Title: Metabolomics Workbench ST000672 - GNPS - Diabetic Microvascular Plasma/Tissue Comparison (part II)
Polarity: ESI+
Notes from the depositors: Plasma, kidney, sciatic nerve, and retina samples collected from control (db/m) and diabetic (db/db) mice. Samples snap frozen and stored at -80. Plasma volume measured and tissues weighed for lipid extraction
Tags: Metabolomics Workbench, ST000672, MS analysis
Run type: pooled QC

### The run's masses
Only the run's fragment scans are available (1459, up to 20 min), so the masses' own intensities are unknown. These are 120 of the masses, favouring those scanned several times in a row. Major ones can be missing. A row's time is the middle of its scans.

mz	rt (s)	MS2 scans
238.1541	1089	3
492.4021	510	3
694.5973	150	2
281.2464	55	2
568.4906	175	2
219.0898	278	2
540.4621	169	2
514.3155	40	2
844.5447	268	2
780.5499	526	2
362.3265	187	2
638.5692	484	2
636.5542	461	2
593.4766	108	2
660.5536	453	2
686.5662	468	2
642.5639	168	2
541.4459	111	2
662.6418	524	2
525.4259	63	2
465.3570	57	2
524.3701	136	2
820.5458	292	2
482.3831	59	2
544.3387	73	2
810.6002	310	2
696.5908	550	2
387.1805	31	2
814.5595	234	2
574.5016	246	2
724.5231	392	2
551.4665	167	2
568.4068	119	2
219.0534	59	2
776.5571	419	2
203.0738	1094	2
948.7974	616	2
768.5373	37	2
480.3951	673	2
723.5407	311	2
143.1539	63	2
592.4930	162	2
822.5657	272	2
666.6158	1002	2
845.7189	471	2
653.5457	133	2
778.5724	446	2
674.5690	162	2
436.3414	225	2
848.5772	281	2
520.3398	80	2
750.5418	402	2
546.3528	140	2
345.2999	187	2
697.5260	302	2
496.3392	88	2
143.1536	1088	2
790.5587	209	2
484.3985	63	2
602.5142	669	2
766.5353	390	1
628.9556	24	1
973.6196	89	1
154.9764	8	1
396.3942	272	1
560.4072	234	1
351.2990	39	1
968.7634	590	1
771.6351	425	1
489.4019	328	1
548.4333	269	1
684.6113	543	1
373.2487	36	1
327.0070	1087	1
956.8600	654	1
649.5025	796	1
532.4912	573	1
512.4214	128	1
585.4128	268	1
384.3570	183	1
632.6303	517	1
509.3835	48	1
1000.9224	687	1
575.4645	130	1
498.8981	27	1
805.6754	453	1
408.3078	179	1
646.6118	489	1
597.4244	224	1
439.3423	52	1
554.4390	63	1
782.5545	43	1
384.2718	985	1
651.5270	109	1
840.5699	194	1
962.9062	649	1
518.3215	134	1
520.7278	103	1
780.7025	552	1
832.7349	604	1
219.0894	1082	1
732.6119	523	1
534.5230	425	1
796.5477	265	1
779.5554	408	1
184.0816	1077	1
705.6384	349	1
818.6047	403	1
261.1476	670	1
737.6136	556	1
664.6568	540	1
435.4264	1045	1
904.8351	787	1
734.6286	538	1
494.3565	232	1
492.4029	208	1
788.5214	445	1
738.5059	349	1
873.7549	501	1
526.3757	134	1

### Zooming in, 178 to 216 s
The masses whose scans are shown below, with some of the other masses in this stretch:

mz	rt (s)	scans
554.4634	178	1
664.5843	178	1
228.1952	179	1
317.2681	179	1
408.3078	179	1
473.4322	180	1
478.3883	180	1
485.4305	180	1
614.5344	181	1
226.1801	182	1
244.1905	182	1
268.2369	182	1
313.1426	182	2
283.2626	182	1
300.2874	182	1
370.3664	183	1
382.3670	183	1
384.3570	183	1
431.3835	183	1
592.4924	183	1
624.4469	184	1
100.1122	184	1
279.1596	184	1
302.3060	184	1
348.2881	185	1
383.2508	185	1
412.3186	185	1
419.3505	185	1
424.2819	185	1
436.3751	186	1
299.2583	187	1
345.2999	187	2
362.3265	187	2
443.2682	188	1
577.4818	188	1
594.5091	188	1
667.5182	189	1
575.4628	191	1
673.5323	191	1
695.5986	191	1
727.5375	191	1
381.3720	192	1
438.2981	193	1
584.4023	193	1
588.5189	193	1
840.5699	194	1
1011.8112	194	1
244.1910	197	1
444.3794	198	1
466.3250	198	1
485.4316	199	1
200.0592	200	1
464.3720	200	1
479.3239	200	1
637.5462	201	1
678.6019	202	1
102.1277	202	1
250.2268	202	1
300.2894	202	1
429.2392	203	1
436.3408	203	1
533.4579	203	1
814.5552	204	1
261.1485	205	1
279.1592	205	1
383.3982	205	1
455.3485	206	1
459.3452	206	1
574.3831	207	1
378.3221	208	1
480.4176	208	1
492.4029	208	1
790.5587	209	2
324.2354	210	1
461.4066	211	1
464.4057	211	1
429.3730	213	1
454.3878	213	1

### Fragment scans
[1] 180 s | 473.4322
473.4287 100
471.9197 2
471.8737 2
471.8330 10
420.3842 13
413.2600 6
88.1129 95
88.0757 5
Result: Fragments with one fitting formula: 88.1129 C5H14N+. Formula candidates: C27H57N2O4+, score 0.08. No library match.

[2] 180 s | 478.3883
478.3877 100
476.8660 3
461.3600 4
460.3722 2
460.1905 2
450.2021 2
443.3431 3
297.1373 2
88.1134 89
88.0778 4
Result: The ion is C29H52NO4+. This scan alone may not settle the call.

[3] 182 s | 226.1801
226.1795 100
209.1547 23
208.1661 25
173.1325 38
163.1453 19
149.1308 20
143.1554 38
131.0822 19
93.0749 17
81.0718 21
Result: The ion is C13H24NO2+.

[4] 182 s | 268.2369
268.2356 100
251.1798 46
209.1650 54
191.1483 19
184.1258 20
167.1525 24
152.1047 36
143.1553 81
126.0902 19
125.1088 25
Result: Neutral losses: C3H9N to 209.1650. Fragments with one fitting formula: 143.1553 C8H19N2+. No formula scored well. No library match.

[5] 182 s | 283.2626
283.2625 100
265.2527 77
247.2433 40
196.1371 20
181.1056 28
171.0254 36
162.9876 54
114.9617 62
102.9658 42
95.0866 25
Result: Likely formula C18H34O2 ([M+H]+, ion C18H35O2+).

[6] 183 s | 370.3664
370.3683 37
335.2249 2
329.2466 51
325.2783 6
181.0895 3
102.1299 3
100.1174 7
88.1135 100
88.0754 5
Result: The ion is C23H48NO2+. This scan alone may not settle the call.

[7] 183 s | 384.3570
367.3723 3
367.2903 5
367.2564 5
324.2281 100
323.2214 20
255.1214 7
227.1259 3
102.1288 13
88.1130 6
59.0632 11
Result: Fragments with one fitting formula: 102.1288 C6H16N+, 88.1130 C5H14N+. No formula scored well. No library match.

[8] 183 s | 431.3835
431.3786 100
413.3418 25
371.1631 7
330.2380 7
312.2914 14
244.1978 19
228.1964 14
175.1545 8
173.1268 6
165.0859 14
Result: No formula scored well. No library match.

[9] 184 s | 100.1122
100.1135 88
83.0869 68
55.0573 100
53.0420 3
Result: The ion is C6H14N+.

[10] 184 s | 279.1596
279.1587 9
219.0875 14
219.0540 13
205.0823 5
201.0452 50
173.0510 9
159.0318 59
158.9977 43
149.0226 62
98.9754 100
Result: Probably not a sample metabolite as such: calcium adduct ion, CaC10H27N2O4+. Confidence 0.73.

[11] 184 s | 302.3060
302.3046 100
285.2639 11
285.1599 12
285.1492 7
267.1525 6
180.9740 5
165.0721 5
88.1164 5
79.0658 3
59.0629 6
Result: Ion formula probably C18H40NO2+. This scan alone may not settle the call.

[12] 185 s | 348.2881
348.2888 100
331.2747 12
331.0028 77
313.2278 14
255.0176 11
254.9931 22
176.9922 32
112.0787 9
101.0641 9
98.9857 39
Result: Ion formula probably C20H39NNaO2+. This ion alone may not settle the call. Some main peaks are unassigned, so the spectrum may be mixed.

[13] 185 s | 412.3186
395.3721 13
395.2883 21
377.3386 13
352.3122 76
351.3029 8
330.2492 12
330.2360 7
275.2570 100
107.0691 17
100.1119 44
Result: Fragments with one fitting formula: 100.1119 C6H14N+. No formula scored well. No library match.

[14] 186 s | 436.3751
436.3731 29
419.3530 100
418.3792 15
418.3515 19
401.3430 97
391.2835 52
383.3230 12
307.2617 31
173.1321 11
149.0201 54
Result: Fragments with one fitting formula: 173.1321 C13H17+. No formula scored well. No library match.

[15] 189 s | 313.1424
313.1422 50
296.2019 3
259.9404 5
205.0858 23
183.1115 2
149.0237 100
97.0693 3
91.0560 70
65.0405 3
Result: [M+H]+ of C19H20O4; probably Benzyl butyl phthalate, CCCCOC(=O)c1ccccc1C(=O)OCc1ccccc1 or a near isomer. This scan alone may not settle the call. Confidence 0.84.
Annotated peaks:
  149.0237 C8H5O3+
  205.0858 C12H13O3+
  313.1422 precursor

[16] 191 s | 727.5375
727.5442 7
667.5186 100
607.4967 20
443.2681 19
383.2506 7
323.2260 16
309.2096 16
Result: Neutral losses: C2H4O2 to 667.5186. Formula candidates: C40H76N2O7P+, score 0.25; C38H81O8P2+, score 0.24. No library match.

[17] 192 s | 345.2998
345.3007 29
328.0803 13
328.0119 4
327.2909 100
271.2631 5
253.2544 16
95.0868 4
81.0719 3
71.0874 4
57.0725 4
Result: A weak lead: MG 17:0, C20H40O4, [M+H]+. This scan alone may not settle the call. Confidence 0.65.
Annotated peaks:
  253.2544 C17H33O+ loss of C3H8O3
  271.2631 C17H35O2+ loss of C3H6O2
  327.2909 C20H39O3+ loss of H2O
  345.3007 precursor

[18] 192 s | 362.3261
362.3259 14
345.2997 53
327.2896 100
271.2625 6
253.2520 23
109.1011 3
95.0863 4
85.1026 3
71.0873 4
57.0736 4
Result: Elutes with scan 17, and together they fit one molecule, C20H40O4, as [M+H]+ there and [M+NH4]+ here. Probably MG 17:0, C20H40O4, as [M+NH4]+. Confidence 0.83.
Annotated peaks:
  95.0863 C7H11+
  253.2520 C17H33O+
  271.2625 C17H35O2+ loss of C3H9NO2
  327.2896 C20H39O3+ loss of H2O + NH3
  345.2997 C20H41O4+ loss of NH3
  362.3259 precursor

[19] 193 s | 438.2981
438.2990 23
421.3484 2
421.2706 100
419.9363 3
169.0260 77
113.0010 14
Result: Formula candidates: C21H45NO6P+, score 0.23. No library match.

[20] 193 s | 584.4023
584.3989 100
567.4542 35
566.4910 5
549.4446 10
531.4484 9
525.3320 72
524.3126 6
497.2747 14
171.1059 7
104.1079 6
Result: Neutral losses: C3H9N to 525.3320. Fragments with one fitting formula: 104.1079 C5H14NO+. No formula scored well. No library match.

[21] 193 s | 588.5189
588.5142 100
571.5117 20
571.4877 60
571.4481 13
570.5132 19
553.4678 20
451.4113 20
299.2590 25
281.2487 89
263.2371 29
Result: Neutral losses: H2O to 570.5132. No formula scored well. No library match.

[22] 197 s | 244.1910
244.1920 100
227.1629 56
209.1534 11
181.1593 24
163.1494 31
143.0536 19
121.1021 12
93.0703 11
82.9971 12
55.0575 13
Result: Ion formula probably C13H26NO3+. This scan alone may not settle the call.

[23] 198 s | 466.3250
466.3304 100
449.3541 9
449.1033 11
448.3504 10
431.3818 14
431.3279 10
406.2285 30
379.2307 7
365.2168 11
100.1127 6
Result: Fragments with one fitting formula: 100.1127 C6H14N+. No formula scored well. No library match.

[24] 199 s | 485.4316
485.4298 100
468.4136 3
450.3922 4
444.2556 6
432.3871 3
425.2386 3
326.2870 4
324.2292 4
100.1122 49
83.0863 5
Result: Fragments with one fitting formula: 100.1122 C6H14N+, 83.0863 C6H11+. Formula candidates: C28H57N2O4+, score 0.15. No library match.

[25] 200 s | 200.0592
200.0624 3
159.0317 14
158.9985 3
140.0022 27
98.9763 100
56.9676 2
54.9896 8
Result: Probably not a sample metabolite as such: calcium adduct ion, CaC7H14NO3+. Confidence 0.58.

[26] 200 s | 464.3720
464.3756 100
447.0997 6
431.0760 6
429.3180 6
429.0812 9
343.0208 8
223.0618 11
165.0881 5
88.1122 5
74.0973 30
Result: Ion formula probably C28H50NO4+.

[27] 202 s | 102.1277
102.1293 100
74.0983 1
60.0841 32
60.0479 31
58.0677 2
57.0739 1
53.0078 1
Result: Ion formula probably C6H16N+.

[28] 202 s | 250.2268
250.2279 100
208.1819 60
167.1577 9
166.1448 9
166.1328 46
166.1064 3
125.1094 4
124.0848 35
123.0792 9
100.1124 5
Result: Neutral losses: C3H6 to 208.1819. Fragments with one fitting formula: 100.1124 C6H14N+. No formula scored well. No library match.

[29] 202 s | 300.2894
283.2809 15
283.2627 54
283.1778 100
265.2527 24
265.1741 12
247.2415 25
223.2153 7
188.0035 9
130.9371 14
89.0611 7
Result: Ion formula probably C18H38NO2+. This scan alone may not settle the call.

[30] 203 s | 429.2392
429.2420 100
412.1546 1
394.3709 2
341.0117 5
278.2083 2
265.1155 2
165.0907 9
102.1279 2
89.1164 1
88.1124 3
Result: Ion formula probably C24H38KO4+. This ion alone may not settle the call.

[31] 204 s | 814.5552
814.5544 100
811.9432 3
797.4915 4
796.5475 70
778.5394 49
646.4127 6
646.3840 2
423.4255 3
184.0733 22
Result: Neutral losses: H2O to 796.5475, 2 H2O to 778.5394. No formula scored well. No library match.

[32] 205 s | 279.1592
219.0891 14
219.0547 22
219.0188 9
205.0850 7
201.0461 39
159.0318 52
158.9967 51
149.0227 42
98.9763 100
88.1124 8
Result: Ion formula probably C16H23O4+. Possibly formed in the source. Some main peaks are unassigned, so the spectrum may be mixed.

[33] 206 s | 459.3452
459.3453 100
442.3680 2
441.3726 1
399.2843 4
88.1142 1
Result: Ion formula probably C29H47O4+. This ion alone may not settle the call.

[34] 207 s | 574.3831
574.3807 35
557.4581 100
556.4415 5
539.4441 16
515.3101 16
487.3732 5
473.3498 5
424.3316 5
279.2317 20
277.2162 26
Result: The ion is C28H58NNaO7P+. This scan alone may not settle the call.

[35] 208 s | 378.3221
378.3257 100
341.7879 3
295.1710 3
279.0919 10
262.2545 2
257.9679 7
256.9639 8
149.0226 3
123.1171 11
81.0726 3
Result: Fragments with one fitting formula: 123.1171 C9H15+. No formula scored well. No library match.

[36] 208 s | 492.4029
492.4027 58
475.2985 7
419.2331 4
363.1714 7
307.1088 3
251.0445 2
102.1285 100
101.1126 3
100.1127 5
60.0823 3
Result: Ion formula probably C30H54NO4+. This scan alone may not settle the call. Confidence 0.80.

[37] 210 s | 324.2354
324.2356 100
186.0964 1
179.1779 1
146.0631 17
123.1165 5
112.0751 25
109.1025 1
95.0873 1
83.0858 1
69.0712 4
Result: Ion formula probably C19H34NOS+. Confidence 0.51.
Annotated peaks:
  83.0858 C6H11+
  112.0751 C6H10NO+
  123.1165 C9H15+
  146.0631 C6H12NOS+
  324.2356 precursor

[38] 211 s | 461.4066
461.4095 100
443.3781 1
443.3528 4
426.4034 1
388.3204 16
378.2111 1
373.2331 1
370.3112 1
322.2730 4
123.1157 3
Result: Formula candidates: C29H53N2O2+, score 0.53. The first would be C29H52N2O2 as [M+H]+. Under C29H53N2O2+: assigned ions: 388.3204 C25H42NO2+, 322.2730 C20H36NO2+. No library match.

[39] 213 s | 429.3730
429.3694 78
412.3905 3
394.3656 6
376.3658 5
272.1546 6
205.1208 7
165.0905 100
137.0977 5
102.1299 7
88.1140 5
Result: Formula candidates: C29H49O2+, score 0.24. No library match.

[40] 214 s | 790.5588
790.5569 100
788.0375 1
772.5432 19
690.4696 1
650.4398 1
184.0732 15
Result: Ion formula probably C42H81NO10P+.

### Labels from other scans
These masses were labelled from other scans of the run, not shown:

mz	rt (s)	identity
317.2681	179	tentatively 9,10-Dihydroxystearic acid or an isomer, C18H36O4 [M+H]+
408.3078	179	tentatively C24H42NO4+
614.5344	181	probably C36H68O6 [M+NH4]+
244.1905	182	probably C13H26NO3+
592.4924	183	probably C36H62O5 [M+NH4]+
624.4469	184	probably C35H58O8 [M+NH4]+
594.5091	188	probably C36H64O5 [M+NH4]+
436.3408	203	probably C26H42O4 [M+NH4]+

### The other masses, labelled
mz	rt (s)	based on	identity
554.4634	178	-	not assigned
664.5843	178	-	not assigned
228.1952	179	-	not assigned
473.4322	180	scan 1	not assigned
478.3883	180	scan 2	probably C29H52NO4+
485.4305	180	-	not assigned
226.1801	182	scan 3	probably C13H24NO2+
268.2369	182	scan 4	not assigned
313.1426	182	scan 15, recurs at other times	likely Benzyl butyl phthalate or an isomer, C19H20O4 [M+H]+, usually a lab contaminant (perhaps background, or a peak's tail)
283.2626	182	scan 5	probably C18H34O2 [M+H]+
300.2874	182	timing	probably [M+NH4]+ of the molecule that gives 283.2626 (C18H34O2)
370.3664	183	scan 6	probably C23H48NO2+
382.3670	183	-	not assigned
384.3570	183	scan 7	not assigned
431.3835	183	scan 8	not assigned
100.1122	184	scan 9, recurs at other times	probably C6H14N+ (perhaps background, or a peak's tail)
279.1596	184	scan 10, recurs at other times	probably a calcium adduct ion (perhaps background, or a peak's tail)
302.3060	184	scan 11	tentatively C18H40NO2+
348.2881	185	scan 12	tentatively C20H39NNaO2+ (the spectrum may be mixed)
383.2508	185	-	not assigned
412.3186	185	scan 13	not assigned
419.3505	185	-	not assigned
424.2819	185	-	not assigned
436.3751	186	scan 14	not assigned
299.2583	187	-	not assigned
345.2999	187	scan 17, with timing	probably [M+H]+ of the molecule that gives 362.3265 (likely MG 17:0)
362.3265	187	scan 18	likely MG 17:0, C20H40O4 [M+NH4]+
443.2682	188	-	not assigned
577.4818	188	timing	probably [M+H]+ of the molecule that gives 594.5091 (C36H64O5)
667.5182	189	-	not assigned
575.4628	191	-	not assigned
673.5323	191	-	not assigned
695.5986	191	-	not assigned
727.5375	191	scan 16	not assigned
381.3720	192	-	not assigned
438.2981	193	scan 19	not assigned
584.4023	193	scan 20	not assigned
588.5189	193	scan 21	not assigned
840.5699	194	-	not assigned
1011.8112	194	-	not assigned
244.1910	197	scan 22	tentatively C13H26NO3+
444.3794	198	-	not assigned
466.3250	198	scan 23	not assigned
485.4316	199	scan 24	not assigned
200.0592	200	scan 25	probably a calcium adduct ion
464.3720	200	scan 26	tentatively C28H50NO4+
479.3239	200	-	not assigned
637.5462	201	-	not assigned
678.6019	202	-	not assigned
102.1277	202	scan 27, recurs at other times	tentatively C6H16N+ (perhaps background, or a peak's tail)
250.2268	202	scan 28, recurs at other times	not assigned (perhaps background, or a peak's tail)
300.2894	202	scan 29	tentatively C18H38NO2+
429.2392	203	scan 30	tentatively C24H38KO4+
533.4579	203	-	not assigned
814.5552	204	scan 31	not assigned
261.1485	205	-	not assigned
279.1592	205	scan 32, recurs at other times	tentatively C16H23O4+ (the spectrum may be mixed) (perhaps background, or a peak's tail)
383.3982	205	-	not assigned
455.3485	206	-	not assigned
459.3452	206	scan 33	tentatively C29H47O4+
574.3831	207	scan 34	probably C28H58NNaO7P+
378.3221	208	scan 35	not assigned
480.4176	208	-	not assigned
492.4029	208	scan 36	tentatively C30H54NO4+
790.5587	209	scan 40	tentatively C42H81NO10P+
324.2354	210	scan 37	tentatively C19H34NOS+
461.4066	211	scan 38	not assigned
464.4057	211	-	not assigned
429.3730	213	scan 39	not assigned
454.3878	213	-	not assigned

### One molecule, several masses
- At 182 s, 2 masses probably come from one molecule, C18H34O2: 283.2626 [M+H]+ and 300.2874 [M+NH4]+.
- At 187 s, 2 masses probably come from one molecule, likely MG 17:0 (C20H40O4): 362.3265 [M+NH4]+ and 345.2999 [M+H]+.
- At 188 s, 2 masses probably come from one molecule, C36H64O5: 594.5091 [M+NH4]+ and 577.4818 [M+H]+.